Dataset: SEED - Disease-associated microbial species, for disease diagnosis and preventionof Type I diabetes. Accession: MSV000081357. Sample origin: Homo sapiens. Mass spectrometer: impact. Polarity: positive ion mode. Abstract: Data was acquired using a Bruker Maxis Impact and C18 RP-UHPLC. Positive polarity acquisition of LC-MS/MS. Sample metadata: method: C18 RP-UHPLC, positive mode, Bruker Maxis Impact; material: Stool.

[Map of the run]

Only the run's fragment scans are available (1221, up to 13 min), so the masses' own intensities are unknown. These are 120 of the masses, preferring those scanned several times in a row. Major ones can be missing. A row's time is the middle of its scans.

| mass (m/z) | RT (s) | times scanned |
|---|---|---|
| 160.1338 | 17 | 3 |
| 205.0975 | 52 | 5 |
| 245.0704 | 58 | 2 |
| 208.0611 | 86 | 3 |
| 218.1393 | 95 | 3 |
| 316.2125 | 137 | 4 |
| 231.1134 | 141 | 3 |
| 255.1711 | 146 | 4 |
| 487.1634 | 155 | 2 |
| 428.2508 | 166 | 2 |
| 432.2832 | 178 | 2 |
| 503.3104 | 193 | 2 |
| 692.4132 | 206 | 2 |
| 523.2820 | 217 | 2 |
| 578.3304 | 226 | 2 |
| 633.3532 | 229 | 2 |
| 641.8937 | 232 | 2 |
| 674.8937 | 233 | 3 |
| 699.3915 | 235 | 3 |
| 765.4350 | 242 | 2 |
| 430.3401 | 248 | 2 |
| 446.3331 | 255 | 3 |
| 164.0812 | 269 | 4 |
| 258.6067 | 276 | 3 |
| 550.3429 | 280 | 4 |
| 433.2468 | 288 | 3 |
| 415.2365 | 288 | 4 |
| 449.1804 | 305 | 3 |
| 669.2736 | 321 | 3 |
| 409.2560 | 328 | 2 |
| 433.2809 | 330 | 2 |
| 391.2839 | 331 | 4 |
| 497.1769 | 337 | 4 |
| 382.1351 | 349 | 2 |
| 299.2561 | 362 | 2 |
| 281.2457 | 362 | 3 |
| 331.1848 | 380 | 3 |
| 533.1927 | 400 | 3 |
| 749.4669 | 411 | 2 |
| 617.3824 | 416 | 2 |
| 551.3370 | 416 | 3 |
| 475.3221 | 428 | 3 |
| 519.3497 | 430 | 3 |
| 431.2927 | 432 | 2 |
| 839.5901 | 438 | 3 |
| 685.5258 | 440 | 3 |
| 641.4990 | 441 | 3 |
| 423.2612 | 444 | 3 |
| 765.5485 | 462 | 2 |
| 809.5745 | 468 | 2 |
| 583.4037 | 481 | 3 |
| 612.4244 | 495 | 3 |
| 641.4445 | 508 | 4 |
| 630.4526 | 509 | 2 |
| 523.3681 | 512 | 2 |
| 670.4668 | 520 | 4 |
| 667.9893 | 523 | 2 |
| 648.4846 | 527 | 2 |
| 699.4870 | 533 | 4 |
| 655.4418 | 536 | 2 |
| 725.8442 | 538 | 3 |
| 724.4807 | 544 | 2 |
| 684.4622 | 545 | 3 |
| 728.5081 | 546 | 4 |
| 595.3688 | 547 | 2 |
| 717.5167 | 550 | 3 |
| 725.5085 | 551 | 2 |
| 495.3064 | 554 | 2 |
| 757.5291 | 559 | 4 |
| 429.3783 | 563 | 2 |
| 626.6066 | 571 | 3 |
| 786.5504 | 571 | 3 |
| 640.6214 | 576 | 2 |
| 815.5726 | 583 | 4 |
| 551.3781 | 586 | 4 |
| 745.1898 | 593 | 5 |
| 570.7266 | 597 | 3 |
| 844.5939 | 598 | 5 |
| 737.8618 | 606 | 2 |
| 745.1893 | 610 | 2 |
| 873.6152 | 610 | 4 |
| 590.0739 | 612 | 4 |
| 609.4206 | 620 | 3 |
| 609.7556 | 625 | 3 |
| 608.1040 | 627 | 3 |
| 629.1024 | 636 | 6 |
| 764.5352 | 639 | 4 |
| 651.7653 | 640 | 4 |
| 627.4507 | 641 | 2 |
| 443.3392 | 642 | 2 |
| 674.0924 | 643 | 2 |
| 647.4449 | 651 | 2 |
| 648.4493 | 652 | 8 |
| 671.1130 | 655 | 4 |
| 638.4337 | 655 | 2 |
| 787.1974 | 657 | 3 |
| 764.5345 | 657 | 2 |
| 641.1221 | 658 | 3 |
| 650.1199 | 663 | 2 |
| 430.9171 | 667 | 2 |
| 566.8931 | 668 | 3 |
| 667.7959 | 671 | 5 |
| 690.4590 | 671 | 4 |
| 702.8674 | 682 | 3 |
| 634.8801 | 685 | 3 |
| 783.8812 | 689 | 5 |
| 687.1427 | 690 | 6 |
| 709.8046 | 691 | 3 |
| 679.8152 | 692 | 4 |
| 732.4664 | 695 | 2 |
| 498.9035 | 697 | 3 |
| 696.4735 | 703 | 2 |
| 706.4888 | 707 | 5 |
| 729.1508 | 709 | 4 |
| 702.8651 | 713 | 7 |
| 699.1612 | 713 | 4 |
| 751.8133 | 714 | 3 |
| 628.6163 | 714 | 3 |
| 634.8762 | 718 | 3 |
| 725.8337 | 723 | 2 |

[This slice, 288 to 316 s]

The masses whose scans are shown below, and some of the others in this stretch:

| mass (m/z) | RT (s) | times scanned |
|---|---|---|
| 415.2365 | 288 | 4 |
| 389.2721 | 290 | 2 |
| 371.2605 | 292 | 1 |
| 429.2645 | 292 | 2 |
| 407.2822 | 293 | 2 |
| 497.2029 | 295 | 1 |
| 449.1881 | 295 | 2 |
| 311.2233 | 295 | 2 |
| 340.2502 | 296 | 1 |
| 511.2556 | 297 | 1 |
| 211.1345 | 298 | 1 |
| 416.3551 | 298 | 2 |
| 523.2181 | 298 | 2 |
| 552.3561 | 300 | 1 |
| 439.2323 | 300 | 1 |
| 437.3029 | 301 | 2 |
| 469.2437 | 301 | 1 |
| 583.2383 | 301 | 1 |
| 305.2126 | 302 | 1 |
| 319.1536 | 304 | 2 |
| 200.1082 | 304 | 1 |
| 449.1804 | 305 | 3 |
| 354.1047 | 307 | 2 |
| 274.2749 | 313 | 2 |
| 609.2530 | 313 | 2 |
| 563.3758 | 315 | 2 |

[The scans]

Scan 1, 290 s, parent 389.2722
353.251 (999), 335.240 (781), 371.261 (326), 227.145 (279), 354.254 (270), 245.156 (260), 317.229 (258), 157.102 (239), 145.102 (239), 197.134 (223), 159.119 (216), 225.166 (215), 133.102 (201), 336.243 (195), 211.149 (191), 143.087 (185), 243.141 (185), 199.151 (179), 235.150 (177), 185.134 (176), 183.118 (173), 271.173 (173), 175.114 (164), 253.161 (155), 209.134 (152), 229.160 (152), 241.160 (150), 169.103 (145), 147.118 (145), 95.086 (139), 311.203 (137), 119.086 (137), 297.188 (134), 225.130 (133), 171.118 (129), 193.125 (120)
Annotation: Likely 7-Ketodeoxycholic acid, CC(CCC(=O)O)C1CCC2C3C(=O)CC4CC(O)CCC4(C)C3CC(O)C12C (C24H38O5, [M+H-H2O]+). Estimated probability 0.74. Class: Steroids and steroid derivatives.
Peaks:
  371.261 = C24H35O3+ (loss of H2O)
  353.251 = C24H33O2+ (loss of 2 H2O)
  335.240 = C24H31O+ (loss of 3 H2O)
  317.229 = C24H29+
  311.203 = C21H27O2+
  271.173 = C18H23O2+ (loss of C6H14O2)
  245.156 = C16H21O2+ (loss of C8H16O2)
  243.141 = C16H19O2+ (loss of C8H18O2)
  241.160 = C17H21O+ (loss of C7H16O3)
  229.160 = C16H21O+ (loss of C8H16O3)
  227.145 = C16H19O+ (loss of C8H18O3)
  225.166 = C17H21+ (loss of C7H16O4)
  211.149 = C16H19+ (loss of C8H18O4)
  209.134 = C16H17+
  199.151 = C15H19+ (loss of C9H18O4)
  197.134 = C15H17+ (loss of C9H20O4)
  193.125 = C12H17O2+ (loss of C12H20O2)
  185.134 = C14H17+
  183.118 = C14H15+
  175.114 = C12H15O+
  171.118 = C13H15+
  169.103 = C13H13+
  159.119 = C12H15+
  157.102 = C12H13+
  147.118 = C11H15+
  145.102 = C11H13+
  143.087 = C11H11+
  133.102 = C10H13+
  119.086 = C9H11+
  95.086 = C7H11+
Candidates, with the chance of each:
  0.74 7-Ketodeoxycholic acid, CC(CCC(=O)O)C1CCC2C3C(=O)CC4CC(O)CCC4(C)C3CC(O)C12C as [M+H-H2O]+
  0.04 9(11),(5beta)-Cholenic acid-3alpha-ol-12-one, CC(CCC(=O)O)C1CCC2C3CCC4CC(O)CCC4(C)C3=CC(=O)C12C as [M+H]+
  0.22 none of these

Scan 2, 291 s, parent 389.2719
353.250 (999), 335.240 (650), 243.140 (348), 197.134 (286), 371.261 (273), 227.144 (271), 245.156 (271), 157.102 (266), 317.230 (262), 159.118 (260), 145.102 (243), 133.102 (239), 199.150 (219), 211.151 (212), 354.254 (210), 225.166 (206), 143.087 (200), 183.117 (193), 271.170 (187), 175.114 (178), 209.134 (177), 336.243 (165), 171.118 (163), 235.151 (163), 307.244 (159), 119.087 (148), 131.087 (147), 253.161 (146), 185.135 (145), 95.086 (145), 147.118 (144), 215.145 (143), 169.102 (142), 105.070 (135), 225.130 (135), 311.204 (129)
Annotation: Likely 7-Ketodeoxycholic acid, CC(CCC(=O)O)C1CCC2C3C(=O)CC4CC(O)CCC4(C)C3CC(O)C12C (C24H38O5, [M+H-H2O]+). Estimated probability 0.74. Class: Steroids and steroid derivatives.
Peaks:
  371.261 = C24H35O3+ (loss of H2O)
  353.250 = C24H33O2+ (loss of 2 H2O)
  335.240 = C24H31O+ (loss of 3 H2O)
  317.230 = C24H29+
  311.204 = C21H27O2+
  307.244 = C23H31+
  271.170 = C18H23O2+ (loss of C6H14O2)
  245.156 = C16H21O2+ (loss of C8H16O2)
  243.140 = C16H19O2+ (loss of C8H18O2)
  227.144 = C16H19O+ (loss of C8H18O3)
  225.166 = C17H21+ (loss of C7H16O4)
  215.145 = C15H19O+ (loss of C9H18O3)
  211.151 = C16H19+ (loss of C8H18O4)
  209.134 = C16H17+
  199.150 = C15H19+ (loss of C9H18O4)
  197.134 = C15H17+ (loss of C9H20O4)
  185.135 = C14H17+
  183.117 = C14H15+
  175.114 = C12H15O+
  171.118 = C13H15+
  169.102 = C13H13+
  159.118 = C12H15+
  157.102 = C12H13+
  147.118 = C11H15+
  145.102 = C11H13+
  143.087 = C11H11+
  133.102 = C10H13+
  131.087 = C10H11+
  119.087 = C9H11+
  105.070 = C8H9+
  95.086 = C7H11+
Candidates, with the chance of each:
  0.74 7-Ketodeoxycholic acid, CC(CCC(=O)O)C1CCC2C3C(=O)CC4CC(O)CCC4(C)C3CC(O)C12C as [M+H-H2O]+
  0.04 9(11),(5beta)-Cholenic acid-3alpha-ol-12-one, CC(CCC(=O)O)C1CCC2C3CCC4CC(O)CCC4(C)C3=CC(=O)C12C as [M+H]+
  0.22 none of these

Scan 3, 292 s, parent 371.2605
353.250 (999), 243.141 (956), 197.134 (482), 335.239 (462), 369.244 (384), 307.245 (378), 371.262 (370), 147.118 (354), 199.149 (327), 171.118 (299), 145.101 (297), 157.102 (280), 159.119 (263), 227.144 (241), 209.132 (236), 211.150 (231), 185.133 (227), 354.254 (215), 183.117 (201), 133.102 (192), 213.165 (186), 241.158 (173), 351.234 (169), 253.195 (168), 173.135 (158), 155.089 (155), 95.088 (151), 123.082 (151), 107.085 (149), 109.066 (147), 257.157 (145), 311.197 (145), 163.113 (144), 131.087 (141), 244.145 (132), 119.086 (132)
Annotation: Comes out with scan 1, and together they fit one molecule, C24H38O5, as [M+H-H2O]+ there and [M+H-2H2O]+ here. So this ion is probably C24H35O3+.
Peaks:
  371.262 = C24H35O3+ precursor
  353.250 = C24H33O2+ (loss of H2O)
  335.239 = C24H31O+ (loss of 2 H2O)
  307.245 = C23H31+ (loss of CH2O2 + H2O)
  257.157 = C17H21O2+ (loss of C7H14O)
  253.195 = C19H25+ (loss of C5H10O3)
  243.141 = C16H19O2+ (loss of C8H16O)
  241.158 = C17H21O+ (loss of C7H14O2)
  227.144 = C16H19O+ (loss of C8H16O2)
  213.165 = C16H21+ (loss of C8H14O3)
  211.150 = C16H19+ (loss of C8H16O3)
  209.132 = C16H17+ (loss of C8H18O3)
  199.149 = C15H19+ (loss of C9H16O3)
  197.134 = C15H17+ (loss of C9H18O3)
  185.133 = C14H17+ (loss of C10H18O3)
  183.117 = C14H15+ (loss of C10H20O3)
  173.135 = C13H17+ (loss of C11H18O3)
  171.118 = C13H15+
  163.113 = C11H15O+
  159.119 = C12H15+
  157.102 = C12H13+
  147.118 = C11H15+
  145.101 = C11H13+
  133.102 = C10H13+
  131.087 = C10H11+
  123.082 = C8H11O+
  119.086 = C9H11+
  109.066 = C7H9O+
  107.085 = C8H11+
Candidates for C24H38O5 [M+H-2H2O]+, with the chance of each:
  0.20 CC(CCC(=O)O)C1CCC2C3C(=CC(O)C12C)C1(C)CCC(O)CC1CC3O
  0.80 none of these

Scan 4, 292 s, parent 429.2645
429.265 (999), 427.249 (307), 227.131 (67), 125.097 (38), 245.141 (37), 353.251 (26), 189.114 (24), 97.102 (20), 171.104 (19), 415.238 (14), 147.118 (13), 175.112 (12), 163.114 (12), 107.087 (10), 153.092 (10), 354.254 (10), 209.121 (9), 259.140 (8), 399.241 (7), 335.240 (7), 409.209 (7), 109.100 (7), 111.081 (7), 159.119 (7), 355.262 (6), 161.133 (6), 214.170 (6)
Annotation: Ion formula C24H38NaO5+; adduct and structure open. A better scan would help confirm this.

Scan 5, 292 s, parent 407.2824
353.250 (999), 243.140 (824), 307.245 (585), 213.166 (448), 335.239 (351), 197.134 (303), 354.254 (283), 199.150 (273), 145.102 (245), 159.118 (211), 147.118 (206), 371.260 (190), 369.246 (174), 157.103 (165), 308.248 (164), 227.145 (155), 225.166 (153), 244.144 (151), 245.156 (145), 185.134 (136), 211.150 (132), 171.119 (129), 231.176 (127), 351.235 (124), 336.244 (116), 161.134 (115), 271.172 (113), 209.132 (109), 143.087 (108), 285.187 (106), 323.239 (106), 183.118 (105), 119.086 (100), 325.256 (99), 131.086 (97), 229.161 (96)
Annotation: Appears at about the same time as scan 1, and together they fit one molecule, C24H38O5, as [M+H-H2O]+ there and [M+H]+ here. From this scan alone: Tentatively 3-alpha-7-beta-12-keto, CC(CCC(=O)O)C1CCC2C3C(O)CC4CC(O)CCC4(C)C3CC(=O)C12C (C24H38O5, [M+H]+). Estimated probability 0.59. Class: Steroids and steroid derivatives. A better scan would help confirm this.
Peaks:
  371.260 = C24H35O3+ (loss of 2 H2O)
  353.250 = C24H33O2+ (loss of 3 H2O)
  335.239 = C24H31O+
  325.256 = C23H33O+
  323.239 = C23H31O+
  307.245 = C23H31+
  245.156 = C16H21O2+ (loss of C8H18O3)
  231.176 = C16H23O+ (loss of C8H16O4)
  229.161 = C16H21O+ (loss of C8H18O4)
  213.166 = C16H21+ (loss of C8H18O5)
  211.150 = C16H19+
  209.132 = C16H17+
  199.150 = C15H19+
  197.134 = C15H17+
  185.134 = C14H17+
  183.118 = C14H15+
  171.119 = C13H15+
  161.134 = C12H17+
  159.118 = C12H15+
  157.103 = C12H13+
  147.118 = C11H15+
  145.102 = C11H13+
  143.087 = C11H11+
  131.086 = C10H11+
  119.086 = C9H11+
Candidates for C24H38O5 [M+H]+, with the chance of each:
  0.59 3-alpha-7-beta-12-keto, CC(CCC(=O)O)C1CCC2C3C(O)CC4CC(O)CCC4(C)C3CC(=O)C12C
  0.04 CC(CCC(=O)O)C1CC(=O)C2C3CCC4CC(O)CCC4(C)C3CC(O)C12C
  0.37 none of these

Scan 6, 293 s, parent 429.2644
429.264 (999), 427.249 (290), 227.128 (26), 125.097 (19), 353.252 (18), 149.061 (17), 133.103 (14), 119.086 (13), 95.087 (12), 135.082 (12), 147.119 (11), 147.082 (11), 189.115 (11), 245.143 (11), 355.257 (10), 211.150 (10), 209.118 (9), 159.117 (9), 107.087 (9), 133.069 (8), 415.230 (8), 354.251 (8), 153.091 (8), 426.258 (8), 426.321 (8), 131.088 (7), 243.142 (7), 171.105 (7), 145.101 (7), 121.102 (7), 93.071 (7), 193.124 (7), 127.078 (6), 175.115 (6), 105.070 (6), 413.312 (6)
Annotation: Ion formula C24H38NaO5+; adduct and structure open. A better scan would help confirm this.

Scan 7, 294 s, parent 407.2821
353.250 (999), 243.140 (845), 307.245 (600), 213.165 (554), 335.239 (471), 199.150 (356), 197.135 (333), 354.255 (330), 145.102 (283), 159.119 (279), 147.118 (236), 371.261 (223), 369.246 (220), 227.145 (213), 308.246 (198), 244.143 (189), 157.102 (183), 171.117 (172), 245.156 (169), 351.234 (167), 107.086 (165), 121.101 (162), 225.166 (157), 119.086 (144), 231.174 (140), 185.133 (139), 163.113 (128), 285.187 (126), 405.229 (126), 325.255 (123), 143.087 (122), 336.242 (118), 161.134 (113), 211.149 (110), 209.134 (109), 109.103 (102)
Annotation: Appears at about the same time as scan 1, and together they fit one molecule, C24H38O5, as [M+H-H2O]+ there and [M+H]+ here. Going by this scan only: Tentatively 3-alpha-7-beta-12-keto, CC(CCC(=O)O)C1CCC2C3C(O)CC4CC(O)CCC4(C)C3CC(=O)C12C (C24H38O5, [M+H]+). Estimated probability 0.57. Class: Steroids and steroid derivatives. A better scan would help confirm this.
Peaks:
  371.261 = C24H35O3+ (loss of 2 H2O)
  353.250 = C24H33O2+ (loss of 3 H2O)
  335.239 = C24H31O+
  325.255 = C23H33O+
  245.156 = C16H21O2+ (loss of C8H18O3)
  231.174 = C16H23O+ (loss of C8H16O4)
  213.165 = C16H21+ (loss of C8H18O5)
  211.149 = C16H19+
  209.134 = C16H17+
  199.150 = C15H19+
  197.135 = C15H17+
  185.133 = C14H17+
  171.117 = C13H15+
  163.113 = C11H15O+
  161.134 = C12H17+
  157.102 = C12H13+
  147.118 = C11H15+
  145.102 = C11H13+
  143.087 = C11H11+
  121.101 = C9H13+
  119.086 = C9H11+
  109.103 = C8H13+
  107.086 = C8H11+
Candidates for C24H38O5 [M+H]+, with the chance of each:
  0.57 3-alpha-7-beta-12-keto, CC(CCC(=O)O)C1CCC2C3C(O)CC4CC(O)CCC4(C)C3CC(=O)C12C
  0.04 CC(CCC(=O)O)C1CC(=O)C2C3CCC4CC(O)CCC4(C)C3CC(O)C12C
  0.39 none of these

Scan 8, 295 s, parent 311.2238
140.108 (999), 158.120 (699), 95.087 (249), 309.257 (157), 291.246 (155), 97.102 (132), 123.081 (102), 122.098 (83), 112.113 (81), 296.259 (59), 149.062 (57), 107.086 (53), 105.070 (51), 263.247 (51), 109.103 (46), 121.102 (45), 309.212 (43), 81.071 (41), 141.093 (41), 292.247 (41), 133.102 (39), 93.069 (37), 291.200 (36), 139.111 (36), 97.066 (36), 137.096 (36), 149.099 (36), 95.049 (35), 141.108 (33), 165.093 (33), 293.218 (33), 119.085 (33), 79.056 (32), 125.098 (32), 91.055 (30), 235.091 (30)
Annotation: Ion formula probably C18H31O4+. A better scan would help confirm this. Much of the strong signal is not assigned to this ion.

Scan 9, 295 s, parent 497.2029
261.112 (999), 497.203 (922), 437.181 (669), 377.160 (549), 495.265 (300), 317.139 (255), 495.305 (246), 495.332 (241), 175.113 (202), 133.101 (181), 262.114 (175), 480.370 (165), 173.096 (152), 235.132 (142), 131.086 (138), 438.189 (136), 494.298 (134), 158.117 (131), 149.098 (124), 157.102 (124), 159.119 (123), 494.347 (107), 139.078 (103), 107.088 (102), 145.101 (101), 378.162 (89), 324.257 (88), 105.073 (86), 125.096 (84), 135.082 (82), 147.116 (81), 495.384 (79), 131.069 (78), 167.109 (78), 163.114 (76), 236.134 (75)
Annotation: Ion C22H34NaO11+, likely [M+Na]+ of C22H34O11; structure open. A better scan would help confirm this. Estimated probability 0.87.
Peaks:
  497.203 = C22H34NaO11+ precursor
  317.139 = C16H22NaO5+ (loss of C6H12O6)
  175.113 = C12H15O+
  163.114 = C11H15O+
  159.119 = C12H15+
  157.102 = C12H13+
  149.098 = C10H13O+
  139.078 = C8H11O2+
  135.082 = C9H11O+
  133.101 = C10H13+
  131.086 = C10H11+
  131.069 = C6H11O3+
  125.096 = C8H13O+

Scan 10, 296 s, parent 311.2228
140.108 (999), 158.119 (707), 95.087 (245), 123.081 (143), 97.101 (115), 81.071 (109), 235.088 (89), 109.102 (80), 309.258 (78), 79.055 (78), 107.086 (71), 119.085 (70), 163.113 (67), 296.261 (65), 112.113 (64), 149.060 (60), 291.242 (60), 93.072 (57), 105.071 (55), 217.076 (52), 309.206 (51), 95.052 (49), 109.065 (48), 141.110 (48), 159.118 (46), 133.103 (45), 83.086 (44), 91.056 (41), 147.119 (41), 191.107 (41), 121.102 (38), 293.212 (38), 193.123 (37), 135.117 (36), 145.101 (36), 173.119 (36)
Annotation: Ion formula C18H31O4+; adduct and structure open. A better scan would help confirm this. Much of the strong signal is not assigned to this ion.

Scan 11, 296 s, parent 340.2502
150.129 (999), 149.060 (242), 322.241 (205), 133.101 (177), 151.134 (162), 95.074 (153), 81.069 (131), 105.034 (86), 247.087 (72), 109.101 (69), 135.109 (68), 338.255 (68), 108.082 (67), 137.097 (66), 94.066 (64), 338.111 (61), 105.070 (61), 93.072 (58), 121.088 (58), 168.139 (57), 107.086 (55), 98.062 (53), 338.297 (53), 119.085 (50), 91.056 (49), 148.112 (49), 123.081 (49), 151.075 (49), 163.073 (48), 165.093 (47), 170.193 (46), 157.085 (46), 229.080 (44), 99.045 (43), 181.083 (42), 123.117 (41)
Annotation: Ion formula probably C19H34NO4+. Estimated probability 0.54.
Peaks:
  322.241 = C19H32NO3+ (loss of H2O)
  170.193 = C11H24N+ (loss of C8H10O4)
  168.139 = C10H18NO+ (loss of C9H16O3)
  165.093 = C10H13O2+ (loss of C9H21NO2)
  157.085 = C8H13O3+ (loss of C11H21NO)
  151.075 = C9H11O2+ (loss of C10H23NO2)
  150.129 = C10H16N+ (loss of C9H18O4)
  149.060 = C9H9O2+
  148.112 = C10H14N+ (loss of C9H20O4)
  137.097 = C9H13O+
  133.101 = C10H13+
  123.117 = C9H15+
  123.081 = C8H11O+
  119.085 = C9H11+
  109.101 = C8H13+
  108.082 = C7H10N+
  107.086 = C8H11+
  105.070 = C8H9+
  105.034 = C7H5O+
  99.045 = C5H7O2+
  94.066 = C6H8N+
  91.056 = C7H7+
  81.069 = C6H9+

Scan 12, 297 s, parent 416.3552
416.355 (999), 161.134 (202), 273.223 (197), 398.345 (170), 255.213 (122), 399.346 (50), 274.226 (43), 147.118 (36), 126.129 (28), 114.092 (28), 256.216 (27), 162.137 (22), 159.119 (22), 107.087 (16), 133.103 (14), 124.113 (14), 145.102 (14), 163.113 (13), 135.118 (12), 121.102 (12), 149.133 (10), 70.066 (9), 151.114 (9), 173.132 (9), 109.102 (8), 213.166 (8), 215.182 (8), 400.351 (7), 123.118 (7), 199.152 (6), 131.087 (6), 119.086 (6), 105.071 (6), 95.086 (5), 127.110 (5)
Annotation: Best structure, with high confidence: Tomatidine, CC1CCC2(NC1)OC1CC3C4CCC5CC(O)CCC5(C)C4CCC3(C)C1C2C (C27H45NO2, [M+H]+). Estimated probability 0.90. Class: Steroids and steroid derivatives.
Peaks:
  416.355 = C27H46NO2+ precursor
  398.345 = C27H44NO+ (loss of H2O)
  273.223 = C19H29O+ (loss of C8H17NO)
  255.213 = C19H27+ (loss of C8H19NO2)
  173.132 = C13H17+
  163.113 = C11H15O+
  161.134 = C12H17+
  159.119 = C12H15+
  151.114 = C10H15O+
  149.133 = C11H17+
  147.118 = C11H15+
  145.102 = C11H13+
  135.118 = C10H15+
  133.103 = C10H13+
  126.129 = C8H16N+
  124.113 = C8H14N+
  121.102 = C9H13+
  114.092 = C6H12NO+
  109.102 = C8H13+
  107.087 = C8H11+
  70.066 = C4H8N+
Candidates for C27H45NO2 [M+H]+, with the chance of each:
  0.90 Tomatidine, CC1CCC2(NC1)OC1CC3C4CCC5CC(O)CCC5(C)C4CCC3(C)C1C2C
  0.10 none of these

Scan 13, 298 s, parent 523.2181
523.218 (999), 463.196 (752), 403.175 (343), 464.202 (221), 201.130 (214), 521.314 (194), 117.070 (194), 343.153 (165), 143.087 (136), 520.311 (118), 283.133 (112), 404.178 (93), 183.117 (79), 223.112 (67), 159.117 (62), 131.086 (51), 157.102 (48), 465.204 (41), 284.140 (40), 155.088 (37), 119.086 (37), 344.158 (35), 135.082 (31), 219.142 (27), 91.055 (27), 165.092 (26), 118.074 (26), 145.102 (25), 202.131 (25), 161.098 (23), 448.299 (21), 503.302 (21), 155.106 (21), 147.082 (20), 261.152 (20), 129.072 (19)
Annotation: Ion C24H36NaO11+, likely [M+Na]+ of C24H36O11; structure open. A better scan would help confirm this. Estimated probability 0.85.
Peaks:
  523.218 = C24H36NaO11+ precursor
  343.153 = C18H24NaO5+ (loss of C6H12O6)
  201.130 = C14H17O+
  183.117 = C14H15+
  159.117 = C12H15+
  157.102 = C12H13+
  143.087 = C11H11+
  135.082 = C9H11O+
  131.086 = C10H11+
  119.086 = C9H11+
  117.070 = C9H9+

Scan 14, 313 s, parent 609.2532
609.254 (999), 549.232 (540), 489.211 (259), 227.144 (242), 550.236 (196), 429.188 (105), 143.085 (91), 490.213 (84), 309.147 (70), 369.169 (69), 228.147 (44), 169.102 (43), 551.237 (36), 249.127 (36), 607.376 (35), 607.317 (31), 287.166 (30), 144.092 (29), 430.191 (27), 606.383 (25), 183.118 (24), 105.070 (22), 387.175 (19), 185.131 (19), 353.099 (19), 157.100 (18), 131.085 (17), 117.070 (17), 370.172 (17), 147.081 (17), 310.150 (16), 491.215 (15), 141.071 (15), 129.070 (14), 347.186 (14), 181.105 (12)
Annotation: Ion C28H42NaO13+, likely [M+Na]+ of C28H42O13; structure open. A better scan would help confirm this. Estimated probability 0.85.
Peaks:
  609.254 = C28H42NaO13+ precursor
  549.232 = C26H38NaO11+ (loss of C2H4O2)
  429.188 = C22H30NaO7+ (loss of C6H12O6)
  369.169 = C20H26NaO5+
  287.166 = C18H23O3+
  227.144 = C16H19O+
  183.118 = C14H15+
  169.102 = C13H13+
  105.070 = C8H9+

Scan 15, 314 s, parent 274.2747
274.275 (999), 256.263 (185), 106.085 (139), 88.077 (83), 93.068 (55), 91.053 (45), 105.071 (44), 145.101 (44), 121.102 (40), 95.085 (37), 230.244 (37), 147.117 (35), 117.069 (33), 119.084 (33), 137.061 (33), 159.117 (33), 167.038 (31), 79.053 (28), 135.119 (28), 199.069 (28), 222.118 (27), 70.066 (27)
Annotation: Ion formula C16H36NO2+; adduct and structure open. Estimated probability 0.98. Class: Fatty Acyls.
Peaks:
  274.275 = C16H36NO2+ precursor
  256.263 = C16H34NO+ (loss of H2O)
  135.119 = C10H15+
  121.102 = C9H13+
  95.085 = C7H11+
  79.053 = C6H7+

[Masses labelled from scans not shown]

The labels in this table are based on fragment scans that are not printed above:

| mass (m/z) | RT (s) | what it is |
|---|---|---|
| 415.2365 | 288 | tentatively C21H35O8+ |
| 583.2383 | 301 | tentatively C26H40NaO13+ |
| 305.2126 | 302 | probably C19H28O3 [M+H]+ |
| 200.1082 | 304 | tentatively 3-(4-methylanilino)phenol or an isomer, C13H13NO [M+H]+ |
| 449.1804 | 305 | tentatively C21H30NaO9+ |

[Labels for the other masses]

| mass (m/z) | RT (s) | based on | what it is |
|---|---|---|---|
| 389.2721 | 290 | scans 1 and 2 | likely 7-Ketodeoxycholic acid, C24H38O5 [M+H-H2O]+ |
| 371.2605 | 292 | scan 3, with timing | probably [M+H-2H2O]+ of the molecule that gives 389.2721 (likely 7-Ketodeoxycholic acid) |
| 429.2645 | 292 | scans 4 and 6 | probably C24H38NaO5+ |
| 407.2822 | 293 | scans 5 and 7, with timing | tentatively 3-alpha-7-beta-12-keto, C24H38O5 [M+H]+, though it may just be [M+H]+ of the molecule that gives 389.2721 (likely 7-Ketodeoxycholic acid) |
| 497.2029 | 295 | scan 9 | probably C22H34O11 [M+Na]+ |
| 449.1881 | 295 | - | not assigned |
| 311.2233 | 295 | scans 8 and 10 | tentatively C18H31O4+ (the spectrum may be mixed) |
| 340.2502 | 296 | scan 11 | tentatively C19H34NO4+ |
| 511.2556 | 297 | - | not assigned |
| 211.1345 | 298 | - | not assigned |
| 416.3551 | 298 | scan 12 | Tomatidine, C27H45NO2 [M+H]+ |
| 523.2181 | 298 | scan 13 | probably C24H36O11 [M+Na]+ |
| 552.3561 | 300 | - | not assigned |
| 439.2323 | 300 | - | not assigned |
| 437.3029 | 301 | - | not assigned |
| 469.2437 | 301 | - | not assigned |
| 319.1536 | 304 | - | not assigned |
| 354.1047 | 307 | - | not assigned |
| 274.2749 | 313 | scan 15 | C16H36NO2+ |
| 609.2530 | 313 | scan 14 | probably C28H42O13 [M+Na]+ |
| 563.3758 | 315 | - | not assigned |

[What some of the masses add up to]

- At 290 s, 2 masses probably come from one molecule, likely 7-Ketodeoxycholic acid (C24H38O5): 389.2721 [M+H-H2O]+ and 371.2605 [M+H-2H2O]+.